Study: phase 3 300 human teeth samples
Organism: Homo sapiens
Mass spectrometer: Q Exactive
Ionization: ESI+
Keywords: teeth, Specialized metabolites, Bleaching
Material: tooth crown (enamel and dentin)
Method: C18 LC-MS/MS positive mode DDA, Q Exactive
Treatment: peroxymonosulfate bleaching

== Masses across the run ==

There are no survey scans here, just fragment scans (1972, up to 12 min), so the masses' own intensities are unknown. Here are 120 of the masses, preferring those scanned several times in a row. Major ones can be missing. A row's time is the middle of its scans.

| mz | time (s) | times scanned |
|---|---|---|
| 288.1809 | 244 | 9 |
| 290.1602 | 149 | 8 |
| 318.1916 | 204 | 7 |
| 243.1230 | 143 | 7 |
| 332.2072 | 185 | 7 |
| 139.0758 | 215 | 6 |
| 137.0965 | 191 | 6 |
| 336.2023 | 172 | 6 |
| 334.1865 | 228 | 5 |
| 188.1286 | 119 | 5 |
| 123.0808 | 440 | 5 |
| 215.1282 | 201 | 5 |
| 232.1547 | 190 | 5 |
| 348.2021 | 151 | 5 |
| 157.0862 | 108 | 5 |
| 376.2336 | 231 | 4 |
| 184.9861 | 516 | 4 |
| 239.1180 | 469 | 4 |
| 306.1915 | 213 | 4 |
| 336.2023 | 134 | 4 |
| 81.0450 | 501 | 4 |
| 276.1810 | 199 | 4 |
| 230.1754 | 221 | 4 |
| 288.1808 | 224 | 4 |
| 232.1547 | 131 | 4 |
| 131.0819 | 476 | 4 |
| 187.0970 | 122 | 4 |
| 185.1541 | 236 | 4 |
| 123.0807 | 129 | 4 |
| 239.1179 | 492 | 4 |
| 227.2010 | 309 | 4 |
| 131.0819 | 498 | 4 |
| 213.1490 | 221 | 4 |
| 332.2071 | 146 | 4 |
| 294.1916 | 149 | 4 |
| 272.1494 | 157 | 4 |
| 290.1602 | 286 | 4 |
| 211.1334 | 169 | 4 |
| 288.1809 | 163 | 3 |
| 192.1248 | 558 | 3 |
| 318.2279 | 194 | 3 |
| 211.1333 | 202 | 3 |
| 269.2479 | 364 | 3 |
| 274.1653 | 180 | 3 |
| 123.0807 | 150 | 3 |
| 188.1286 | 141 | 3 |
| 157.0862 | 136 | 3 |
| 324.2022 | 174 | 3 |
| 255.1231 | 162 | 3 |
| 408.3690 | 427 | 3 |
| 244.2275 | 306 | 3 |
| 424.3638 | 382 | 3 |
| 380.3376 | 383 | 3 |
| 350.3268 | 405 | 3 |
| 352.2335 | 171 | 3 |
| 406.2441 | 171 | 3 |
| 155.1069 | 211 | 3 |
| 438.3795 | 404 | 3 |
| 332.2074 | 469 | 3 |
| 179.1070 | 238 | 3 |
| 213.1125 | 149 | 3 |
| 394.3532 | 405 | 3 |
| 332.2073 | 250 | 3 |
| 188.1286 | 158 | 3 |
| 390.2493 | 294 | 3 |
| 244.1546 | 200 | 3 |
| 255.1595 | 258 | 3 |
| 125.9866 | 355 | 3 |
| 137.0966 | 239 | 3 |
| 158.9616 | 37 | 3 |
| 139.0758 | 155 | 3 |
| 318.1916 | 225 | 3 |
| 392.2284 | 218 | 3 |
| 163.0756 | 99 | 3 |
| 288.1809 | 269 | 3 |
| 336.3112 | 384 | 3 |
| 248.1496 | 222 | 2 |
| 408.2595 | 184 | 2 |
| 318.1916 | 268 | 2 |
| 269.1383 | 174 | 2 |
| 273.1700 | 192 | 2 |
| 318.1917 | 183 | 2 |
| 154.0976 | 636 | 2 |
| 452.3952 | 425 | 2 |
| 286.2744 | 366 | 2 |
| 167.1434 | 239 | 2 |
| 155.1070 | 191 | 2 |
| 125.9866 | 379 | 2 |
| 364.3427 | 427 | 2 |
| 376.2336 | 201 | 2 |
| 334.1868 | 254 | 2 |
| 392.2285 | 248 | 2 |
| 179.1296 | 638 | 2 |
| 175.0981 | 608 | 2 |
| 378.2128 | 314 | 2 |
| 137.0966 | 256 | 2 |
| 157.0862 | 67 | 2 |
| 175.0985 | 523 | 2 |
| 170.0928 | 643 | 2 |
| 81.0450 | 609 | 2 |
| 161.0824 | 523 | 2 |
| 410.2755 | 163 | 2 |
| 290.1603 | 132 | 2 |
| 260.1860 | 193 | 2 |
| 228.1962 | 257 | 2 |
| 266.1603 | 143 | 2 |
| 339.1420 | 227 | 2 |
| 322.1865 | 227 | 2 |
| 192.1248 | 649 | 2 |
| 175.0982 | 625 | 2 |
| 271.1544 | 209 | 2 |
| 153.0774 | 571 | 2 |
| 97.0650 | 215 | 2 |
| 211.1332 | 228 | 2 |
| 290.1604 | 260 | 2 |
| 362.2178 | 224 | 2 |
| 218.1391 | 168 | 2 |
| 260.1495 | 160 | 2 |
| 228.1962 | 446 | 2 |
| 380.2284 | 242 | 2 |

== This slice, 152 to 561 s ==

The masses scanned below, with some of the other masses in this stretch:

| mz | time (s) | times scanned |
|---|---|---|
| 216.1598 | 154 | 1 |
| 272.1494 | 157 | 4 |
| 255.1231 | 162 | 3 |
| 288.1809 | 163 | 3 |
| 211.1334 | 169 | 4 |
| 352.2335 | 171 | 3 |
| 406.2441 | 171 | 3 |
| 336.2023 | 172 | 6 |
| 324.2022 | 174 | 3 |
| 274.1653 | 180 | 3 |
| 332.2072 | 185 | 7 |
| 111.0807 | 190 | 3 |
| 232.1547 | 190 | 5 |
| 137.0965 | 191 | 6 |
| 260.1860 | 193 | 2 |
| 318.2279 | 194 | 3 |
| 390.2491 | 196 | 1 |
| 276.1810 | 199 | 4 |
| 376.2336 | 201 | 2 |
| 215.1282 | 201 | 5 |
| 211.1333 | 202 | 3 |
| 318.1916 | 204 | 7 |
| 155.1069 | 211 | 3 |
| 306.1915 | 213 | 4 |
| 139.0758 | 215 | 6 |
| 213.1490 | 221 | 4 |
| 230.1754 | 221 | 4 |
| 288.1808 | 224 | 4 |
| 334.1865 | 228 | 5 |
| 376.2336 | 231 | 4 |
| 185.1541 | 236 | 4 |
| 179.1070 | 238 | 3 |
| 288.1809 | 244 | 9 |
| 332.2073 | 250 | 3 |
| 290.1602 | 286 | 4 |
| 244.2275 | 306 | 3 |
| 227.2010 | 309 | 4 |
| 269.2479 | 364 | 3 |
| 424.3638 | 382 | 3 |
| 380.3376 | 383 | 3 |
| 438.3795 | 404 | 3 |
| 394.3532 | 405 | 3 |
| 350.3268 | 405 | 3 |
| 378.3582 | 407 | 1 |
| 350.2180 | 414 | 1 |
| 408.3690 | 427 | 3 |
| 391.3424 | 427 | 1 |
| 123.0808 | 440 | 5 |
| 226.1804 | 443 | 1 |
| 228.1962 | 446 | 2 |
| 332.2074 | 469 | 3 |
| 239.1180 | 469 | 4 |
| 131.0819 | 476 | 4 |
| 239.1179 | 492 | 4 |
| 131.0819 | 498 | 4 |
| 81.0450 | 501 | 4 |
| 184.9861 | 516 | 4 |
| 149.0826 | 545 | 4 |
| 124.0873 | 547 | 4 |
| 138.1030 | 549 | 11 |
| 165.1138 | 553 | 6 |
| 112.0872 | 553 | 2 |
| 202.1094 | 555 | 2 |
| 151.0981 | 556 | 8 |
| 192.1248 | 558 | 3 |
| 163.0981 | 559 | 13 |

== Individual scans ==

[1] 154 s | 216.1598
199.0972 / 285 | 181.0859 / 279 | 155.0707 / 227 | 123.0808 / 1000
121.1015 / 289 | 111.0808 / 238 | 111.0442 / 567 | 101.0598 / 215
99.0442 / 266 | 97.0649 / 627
Likely formula C11H18O3 ([M+NH4]+, ion C11H22NO3+).
Peak assignments:
  97.0649 C6H9O+
  99.0442 C5H7O2+
  101.0598 C5H9O2+
  111.0442 C6H7O2+
  111.0808 C7H11O+
  121.1015 C9H13+

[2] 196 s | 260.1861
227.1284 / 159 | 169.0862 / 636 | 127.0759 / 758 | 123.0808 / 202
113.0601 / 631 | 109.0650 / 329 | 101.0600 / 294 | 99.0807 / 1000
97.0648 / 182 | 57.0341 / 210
Likely formula C13H22O4 ([M+NH4]+, ion C13H26NO4+).
Peak assignments:
  57.0341 C3H5O+
  97.0648 C6H9O+
  99.0807 C6H11O+
  101.0600 C5H9O2+
  109.0650 C7H9O+
  113.0601 C6H9O2+
  127.0759 C7H11O2+

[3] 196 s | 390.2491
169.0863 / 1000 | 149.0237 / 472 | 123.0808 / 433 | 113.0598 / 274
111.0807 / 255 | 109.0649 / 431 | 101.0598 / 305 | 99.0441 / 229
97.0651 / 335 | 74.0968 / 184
Likely formula C19H32O7 ([M+NH4]+, ion C19H36NO7+).
Peak assignments:
  97.0651 C6H9O+
  99.0441 C5H7O2+
  101.0598 C5H9O2+
  109.0649 C7H9O+
  111.0807 C7H11O+
  113.0598 C6H9O2+
  149.0237 C8H5O3+
  169.0863 C9H13O3+

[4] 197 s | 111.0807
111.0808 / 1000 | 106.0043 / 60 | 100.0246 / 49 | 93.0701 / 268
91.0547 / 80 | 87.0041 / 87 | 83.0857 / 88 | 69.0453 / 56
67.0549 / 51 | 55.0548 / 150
The ion is C7H11O+.
Chance of each structure:
  0.27 Cyclohexanecarboxylic acid, O=C(O)C1CCCCC1 as [M+H-H2O]+
  0.04 2-methyl-3-methylidenecyclopentan-1-one, C=C1CCC(=O)C1C as [M+H]+
  0.69 something else
Peak assignments:
  55.0548 C4H7+ (C3H4O lost)
  67.0549 C5H7+ (C2H4O lost)
  83.0857 C6H11+ (CO lost)
  93.0701 C7H9+ (H2O lost)
  111.0808 C7H11O+ (precursor)

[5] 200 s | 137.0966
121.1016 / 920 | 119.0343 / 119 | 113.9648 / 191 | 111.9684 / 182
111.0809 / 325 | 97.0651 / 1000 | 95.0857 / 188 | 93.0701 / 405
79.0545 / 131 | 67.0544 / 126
The ion is C9H13O+.
Peak assignments:
  67.0544 C5H7+ (C4H6O lost)
  79.0545 C6H7+ (C3H6O lost)
  93.0701 C7H9+ (C2H4O lost)
  95.0857 C7H11+ (C2H2O lost)
  97.0651 C6H9O+ (C3H4 lost)
  111.0809 C7H11O+ (C2H2 lost)

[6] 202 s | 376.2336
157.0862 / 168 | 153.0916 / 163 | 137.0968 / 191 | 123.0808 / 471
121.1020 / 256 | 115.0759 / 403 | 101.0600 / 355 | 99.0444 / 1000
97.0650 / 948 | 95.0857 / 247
Likely formula C18H30O7 ([M+NH4]+, ion C18H34NO7+).
Peak assignments:
  95.0857 C7H11+
  97.0650 C6H9O+
  99.0444 C5H7O2+
  101.0600 C5H9O2+
  115.0759 C6H11O2+
  121.1020 C9H13+
  137.0968 C9H13O+
  153.0916 C9H13O2+
  157.0862 C8H13O3+

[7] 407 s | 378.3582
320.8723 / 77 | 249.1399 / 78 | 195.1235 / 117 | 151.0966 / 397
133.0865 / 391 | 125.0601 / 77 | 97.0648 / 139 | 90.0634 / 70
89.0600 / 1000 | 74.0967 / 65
Likely formula C21H44O4 ([M+NH4]+, ion C21H48NO4+). Likely class: Organooxygen compounds.
Chance of each structure for C21H44O4 [M+NH4]+:
  0.48 2-[2-(2-pentadecoxyethoxy)ethoxy]ethanol, CCCCCCCCCCCCCCCOCCOCCOCCO
  0.52 something else
Peak assignments:
  97.0648 C6H9O+
  151.0966 C6H15O4+

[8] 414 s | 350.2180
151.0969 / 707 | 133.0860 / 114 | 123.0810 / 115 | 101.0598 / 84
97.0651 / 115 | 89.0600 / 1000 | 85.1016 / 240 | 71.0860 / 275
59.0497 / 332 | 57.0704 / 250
Likely formula C16H28O7 ([M+NH4]+, ion C16H32NO7+).
Peak assignments:
  57.0704 C4H9+
  59.0497 C3H7O+
  71.0860 C5H11+
  85.1016 C6H13+
  89.0600 C4H9O2+
  97.0651 C6H9O+
  101.0598 C5H9O2+
  133.0860 C6H13O3+
  151.0969 C6H15O4+

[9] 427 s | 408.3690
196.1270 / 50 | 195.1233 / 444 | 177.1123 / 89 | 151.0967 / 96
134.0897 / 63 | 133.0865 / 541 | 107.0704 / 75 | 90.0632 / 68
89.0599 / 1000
Tentatively 2-[2-[2-(2-tetradecoxyethoxy)ethoxy]ethoxy]ethanol, CCCCCCCCCCCCCCOCCOCCOCCOCCO or a related isomer (C22H46O5, [M+NH4]+).
Peak assignments:
  107.0704 C4H11O3+
  151.0967 C6H15O4+
  195.1233 C8H19O5+

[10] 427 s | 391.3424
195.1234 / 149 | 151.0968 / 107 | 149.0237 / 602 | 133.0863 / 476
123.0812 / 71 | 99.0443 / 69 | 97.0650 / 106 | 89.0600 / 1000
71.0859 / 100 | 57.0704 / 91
Comes out with scan 9, and together they fit one molecule, C22H46O5, as [M+NH4]+ there and [M+H]+ here. The ion is then C22H47O5+.
Chance of each structure for C22H46O5 [M+H]+:
  0.49 2-[2-[2-(2-tetradecoxyethoxy)ethoxy]ethoxy]ethanol, CCCCCCCCCCCCCCOCCOCCOCCOCCO
  0.51 something else
Peak assignments:
  57.0704 C4H9+
  71.0859 C5H11+
  97.0650 C6H9O+
  99.0443 C5H7O2+
  151.0968 C6H15O4+
  195.1234 C8H19O5+

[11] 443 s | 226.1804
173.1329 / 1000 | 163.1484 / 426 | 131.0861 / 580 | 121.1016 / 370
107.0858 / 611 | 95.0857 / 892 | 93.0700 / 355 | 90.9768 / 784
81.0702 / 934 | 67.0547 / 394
The ion is C13H24NO2+.
Peak assignments:
  67.0547 C5H7+
  81.0702 C6H9+
  93.0700 C7H9+
  95.0857 C7H11+
  107.0858 C8H11+
  121.1016 C9H13+
  131.0861 C10H11+
  163.1484 C12H19+ (CH5NO2 lost)
  173.1329 C13H17+ (2 H2O + NH3 lost)

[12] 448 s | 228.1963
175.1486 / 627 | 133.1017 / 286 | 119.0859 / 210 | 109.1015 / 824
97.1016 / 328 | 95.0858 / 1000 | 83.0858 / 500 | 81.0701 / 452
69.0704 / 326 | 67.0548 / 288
The ion is C13H26NO2+. Likely class: Fatty Acyls.
Peak assignments:
  67.0548 C5H7+
  69.0704 C5H9+
  81.0701 C6H9+
  83.0858 C6H11+
  95.0858 C7H11+
  97.1016 C7H13+
  109.1015 C8H13+
  119.0859 C9H11+
  133.1017 C10H13+
  175.1486 C13H19+ (2 H2O + NH3 lost)

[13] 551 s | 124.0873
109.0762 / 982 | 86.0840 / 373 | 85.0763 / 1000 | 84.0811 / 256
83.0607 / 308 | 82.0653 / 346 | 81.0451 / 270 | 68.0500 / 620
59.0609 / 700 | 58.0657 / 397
The ion is C6H10N3+.
Peak assignments:
  58.0657 C3H8N+ (C3H2N2 lost)
  59.0609 C2H7N2+ (C4H3N lost)
  68.0500 C4H6N+ (C2H4N2 lost)
  81.0451 C4H5N2+ (C2H5N lost)
  82.0653 C5H8N+ (CH2N2 lost)
  83.0607 C4H7N2+ (C2H3N lost)
  84.0811 C5H10N+ (CN2 lost)
  85.0763 C4H9N2+ (C2HN lost)

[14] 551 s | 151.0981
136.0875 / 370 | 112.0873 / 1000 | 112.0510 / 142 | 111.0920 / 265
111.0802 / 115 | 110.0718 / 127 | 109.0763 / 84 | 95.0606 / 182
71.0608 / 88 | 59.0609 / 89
The ion is C7H11N4+.
Peak assignments:
  59.0609 C2H7N2+ (C5H4N2 lost)
  71.0608 C3H7N2+ (C4H4N2 lost)
  95.0606 C5H7N2+ (C2H4N2 lost)
  109.0763 C6H9N2+ (CH2N2 lost)
  110.0718 C5H8N3+ (C2H3N lost)
  111.0920 C6H11N2+ (CN2 lost)
  112.0873 C5H10N3+ (C2HN lost)

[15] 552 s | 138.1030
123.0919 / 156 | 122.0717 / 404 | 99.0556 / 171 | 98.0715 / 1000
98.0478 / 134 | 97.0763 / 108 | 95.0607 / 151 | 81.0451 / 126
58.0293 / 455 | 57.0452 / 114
The ion is C7H12N3+.
Peak assignments:
  57.0452 C2H5N2+ (C5H7N lost)
  81.0451 C4H5N2+ (C3H7N lost)
  95.0607 C5H7N2+ (C2H5N lost)
  97.0763 C5H9N2+ (C2H3N lost)
  98.0715 C4H8N3+ (C3H4 lost)
  122.0717 C6H8N3+ (CH4 lost)

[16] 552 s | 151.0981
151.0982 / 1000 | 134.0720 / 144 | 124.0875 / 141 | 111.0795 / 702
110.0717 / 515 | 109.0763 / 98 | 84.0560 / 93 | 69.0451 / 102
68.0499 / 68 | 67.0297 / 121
The ion is C7H11N4+.
Peak assignments:
  67.0297 C3H3N2+ (C4H8N2 lost)
  68.0499 C4H6N+ (C3H5N3 lost)
  69.0451 C3H5N2+ (C4H6N2 lost)
  84.0560 C3H6N3+ (C4H5N lost)
  109.0763 C6H9N2+ (CH2N2 lost)
  110.0717 C5H8N3+ (C2H3N lost)
  124.0875 C6H10N3+ (HCN lost)
  134.0720 C7H8N3+ (NH3 lost)
  151.0982 C7H11N4+ (precursor)

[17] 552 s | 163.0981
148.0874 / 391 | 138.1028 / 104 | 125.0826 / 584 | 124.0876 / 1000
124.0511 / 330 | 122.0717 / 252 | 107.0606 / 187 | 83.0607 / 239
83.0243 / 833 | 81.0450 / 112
The ion is C8H11N4+.
Peak assignments:
  81.0450 C4H5N2+ (C4H6N2 lost)
  83.0607 C4H7N2+ (C4H4N2 lost)
  107.0606 C6H7N2+ (C2H4N2 lost)
  122.0717 C6H8N3+ (C2H3N lost)
  124.0876 C6H10N3+ (C2HN lost)
  125.0826 C5H9N4+ (C3H2 lost)

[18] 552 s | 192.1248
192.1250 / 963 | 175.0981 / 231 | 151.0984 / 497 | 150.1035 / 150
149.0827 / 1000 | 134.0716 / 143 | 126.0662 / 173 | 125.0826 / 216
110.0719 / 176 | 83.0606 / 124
The ion is C9H14N5+.
Peak assignments:
  83.0606 C4H7N2+
  110.0719 C5H8N3+ (C4H6N2 lost)
  125.0826 C5H9N4+ (C4H5N lost)
  134.0716 C7H8N3+ (C2H6N2 lost)
  149.0827 C7H9N4+ (C2H5N lost)
  150.1035 C8H12N3+ (CH2N2 lost)
  151.0984 C7H11N4+ (C2H3N lost)
  175.0981 C9H11N4+ (NH3 lost)
  192.1250 C9H14N5+ (precursor)

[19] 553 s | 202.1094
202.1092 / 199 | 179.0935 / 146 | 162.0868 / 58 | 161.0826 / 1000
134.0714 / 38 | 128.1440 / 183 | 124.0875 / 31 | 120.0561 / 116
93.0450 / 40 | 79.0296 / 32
The ion is C10H12N5+.
Peak assignments:
  120.0561 C6H6N3+ (C4H6N2 lost)
  161.0826 C8H9N4+ (C2H3N lost)
  202.1092 C10H12N5+ (precursor)

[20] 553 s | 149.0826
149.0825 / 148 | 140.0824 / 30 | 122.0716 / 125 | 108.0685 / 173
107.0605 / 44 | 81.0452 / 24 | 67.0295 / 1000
The ion is C7H9N4+.
Peak assignments:
  67.0295 C3H3N2+ (C4H6N2 lost)
  107.0605 C6H7N2+ (CH2N2 lost)
  108.0685 C6H8N2+•
  122.0716 C6H8N3+ (HCN lost)
  149.0825 C7H9N4+ (precursor)

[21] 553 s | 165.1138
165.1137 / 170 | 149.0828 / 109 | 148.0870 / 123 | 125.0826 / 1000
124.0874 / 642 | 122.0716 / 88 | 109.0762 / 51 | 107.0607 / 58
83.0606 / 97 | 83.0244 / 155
The ion is C8H13N4+.
Peak assignments:
  83.0606 C4H7N2+ (C4H6N2 lost)
  107.0607 C6H7N2+ (C2H6N2 lost)
  109.0762 C6H9N2+ (C2H4N2 lost)
  122.0716 C6H8N3+ (C2H5N lost)
  124.0874 C6H10N3+ (C2H3N lost)
  125.0826 C5H9N4+ (C3H4 lost)
  148.0870 C8H10N3+ (NH3 lost)
  149.0828 C7H9N4+ (CH4 lost)
  165.1137 C8H13N4+ (precursor)

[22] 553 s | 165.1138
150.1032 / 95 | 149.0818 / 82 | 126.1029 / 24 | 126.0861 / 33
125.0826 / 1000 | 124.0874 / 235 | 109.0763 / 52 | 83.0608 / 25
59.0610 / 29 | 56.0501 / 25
The ion is C8H13N4+.
Peak assignments:
  109.0763 C6H9N2+ (C2H4N2 lost)
  124.0874 C6H10N3+ (C2H3N lost)
  125.0826 C5H9N4+ (C3H4 lost)
  149.0818 C7H9N4+ (CH4 lost)

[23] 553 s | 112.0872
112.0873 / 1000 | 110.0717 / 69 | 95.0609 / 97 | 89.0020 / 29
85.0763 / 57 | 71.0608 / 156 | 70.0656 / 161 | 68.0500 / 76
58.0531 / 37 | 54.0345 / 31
The ion is C5H10N3+.
Peak assignments:
  54.0345 C3H4N+ (C2H6N2 lost)
  68.0500 C4H6N+ (CH4N2 lost)
  70.0656 C4H8N+ (CH2N2 lost)
  71.0608 C3H7N2+ (C2H3N lost)
  85.0763 C4H9N2+ (HCN lost)
  95.0609 C5H7N2+ (NH3 lost)
  112.0873 C5H10N3+ (precursor)

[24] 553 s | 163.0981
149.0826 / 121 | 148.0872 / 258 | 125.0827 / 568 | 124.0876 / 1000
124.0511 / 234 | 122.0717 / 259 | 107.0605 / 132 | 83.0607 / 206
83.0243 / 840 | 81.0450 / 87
The ion is C8H11N4+.
Peak assignments:
  81.0450 C4H5N2+ (C4H6N2 lost)
  83.0607 C4H7N2+ (C4H4N2 lost)
  107.0605 C6H7N2+ (C2H4N2 lost)
  122.0717 C6H8N3+ (C2H3N lost)
  124.0876 C6H10N3+ (C2HN lost)
  125.0827 C5H9N4+ (C3H2 lost)
  149.0826 C7H9N4+ (CH2 lost)

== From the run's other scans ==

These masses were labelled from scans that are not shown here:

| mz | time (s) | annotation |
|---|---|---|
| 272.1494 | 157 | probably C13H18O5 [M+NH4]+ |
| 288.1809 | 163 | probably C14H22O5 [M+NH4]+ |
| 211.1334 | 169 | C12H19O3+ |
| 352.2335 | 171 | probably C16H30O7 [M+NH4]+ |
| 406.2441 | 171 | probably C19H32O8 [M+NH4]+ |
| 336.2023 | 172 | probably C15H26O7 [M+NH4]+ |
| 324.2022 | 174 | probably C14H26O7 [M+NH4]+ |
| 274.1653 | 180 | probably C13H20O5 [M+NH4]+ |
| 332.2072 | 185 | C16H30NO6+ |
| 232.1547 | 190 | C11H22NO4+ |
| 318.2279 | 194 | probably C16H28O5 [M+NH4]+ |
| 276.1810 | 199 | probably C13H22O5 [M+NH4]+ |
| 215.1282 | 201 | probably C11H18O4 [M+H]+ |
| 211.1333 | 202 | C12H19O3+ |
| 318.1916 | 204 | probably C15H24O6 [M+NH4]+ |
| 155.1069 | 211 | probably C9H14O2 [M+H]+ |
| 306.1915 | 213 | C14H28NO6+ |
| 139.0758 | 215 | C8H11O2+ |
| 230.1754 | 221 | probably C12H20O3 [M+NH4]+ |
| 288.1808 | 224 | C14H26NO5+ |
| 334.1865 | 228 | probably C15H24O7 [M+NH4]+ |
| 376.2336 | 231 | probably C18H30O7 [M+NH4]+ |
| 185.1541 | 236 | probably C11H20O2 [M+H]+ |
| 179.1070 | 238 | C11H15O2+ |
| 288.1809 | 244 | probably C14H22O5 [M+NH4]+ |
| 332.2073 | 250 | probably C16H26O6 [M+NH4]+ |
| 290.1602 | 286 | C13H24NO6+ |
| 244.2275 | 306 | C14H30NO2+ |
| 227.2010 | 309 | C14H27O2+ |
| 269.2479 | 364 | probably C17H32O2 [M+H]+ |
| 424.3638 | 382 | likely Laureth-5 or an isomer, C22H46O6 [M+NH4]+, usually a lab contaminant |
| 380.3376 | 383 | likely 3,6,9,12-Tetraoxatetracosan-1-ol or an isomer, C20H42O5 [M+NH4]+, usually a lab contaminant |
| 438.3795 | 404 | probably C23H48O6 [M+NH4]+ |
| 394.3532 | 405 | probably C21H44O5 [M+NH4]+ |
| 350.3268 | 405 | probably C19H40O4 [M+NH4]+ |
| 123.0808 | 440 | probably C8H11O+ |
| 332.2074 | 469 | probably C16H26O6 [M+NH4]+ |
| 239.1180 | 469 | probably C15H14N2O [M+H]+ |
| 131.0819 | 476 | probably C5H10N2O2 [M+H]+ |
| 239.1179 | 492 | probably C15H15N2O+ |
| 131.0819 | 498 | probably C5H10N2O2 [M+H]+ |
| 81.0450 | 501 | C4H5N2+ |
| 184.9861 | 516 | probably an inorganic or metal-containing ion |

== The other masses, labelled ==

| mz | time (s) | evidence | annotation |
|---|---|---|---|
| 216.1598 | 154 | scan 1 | probably C11H18O3 [M+NH4]+ |
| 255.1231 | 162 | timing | probably [M+H]+ of the molecule that gives 272.1494 (C13H18O5) |
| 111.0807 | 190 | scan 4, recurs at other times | C7H11O+ (perhaps background, or a peak's tail) |
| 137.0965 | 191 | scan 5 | C9H13O+ |
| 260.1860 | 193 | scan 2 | probably C13H22O4 [M+NH4]+ |
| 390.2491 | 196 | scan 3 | probably C19H32O7 [M+NH4]+, in a PEG-type series, so probably a contaminant |
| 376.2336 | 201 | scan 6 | probably C18H30O7 [M+NH4]+ |
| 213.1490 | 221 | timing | probably [M+H]+ of the molecule that gives 230.1754 (C12H20O3) |
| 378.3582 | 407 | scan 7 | probably C21H44O4 [M+NH4]+ |
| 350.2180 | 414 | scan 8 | probably C16H28O7 [M+NH4]+ |
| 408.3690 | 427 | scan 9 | tentatively 2-[2-[2-(2-tetradecoxyethoxy)ethoxy]ethoxy]ethanol or an isomer, C22H46O5 [M+NH4]+, usually a lab contaminant |
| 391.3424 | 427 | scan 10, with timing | probably [M+H]+ of the molecule that gives 408.3690 (C22H46O5), usually a lab contaminant |
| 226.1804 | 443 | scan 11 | C13H24NO2+ |
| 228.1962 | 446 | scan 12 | C13H26NO2+ |
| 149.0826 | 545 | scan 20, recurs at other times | C7H9N4+ (perhaps background, or a peak's tail) |
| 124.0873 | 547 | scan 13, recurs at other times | C6H10N3+ (perhaps background, or a peak's tail) |
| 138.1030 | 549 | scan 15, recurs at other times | C7H12N3+ (perhaps background, or a peak's tail) |
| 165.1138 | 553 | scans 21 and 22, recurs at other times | C8H13N4+ (perhaps background, or a peak's tail) |
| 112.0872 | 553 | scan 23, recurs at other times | C5H10N3+ (perhaps background, or a peak's tail) |
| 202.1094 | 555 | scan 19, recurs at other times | C10H12N5+ (perhaps background, or a peak's tail) |
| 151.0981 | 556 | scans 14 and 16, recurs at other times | C7H11N4+ (perhaps background, or a peak's tail) |
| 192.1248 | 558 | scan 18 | C9H14N5+ |
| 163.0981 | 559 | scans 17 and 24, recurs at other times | C8H11N4+ (perhaps background, or a peak's tail) |

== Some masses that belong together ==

- At 157 s, 2 masses probably come from one molecule, C13H18O5: 272.1494 [M+NH4]+ and 255.1231 [M+H]+.
- At 221 s, 2 masses probably come from one molecule, C12H20O3: 230.1754 [M+NH4]+ and 213.1490 [M+H]+.
- At 427 s, 2 masses probably come from one molecule, tentatively 2-[2-[2-(2-tetradecoxyethoxy)ethoxy]ethoxy]ethanol or an isomer (C22H46O5), usually a lab contaminant: 408.3690 [M+NH4]+ and 391.3424 [M+H]+.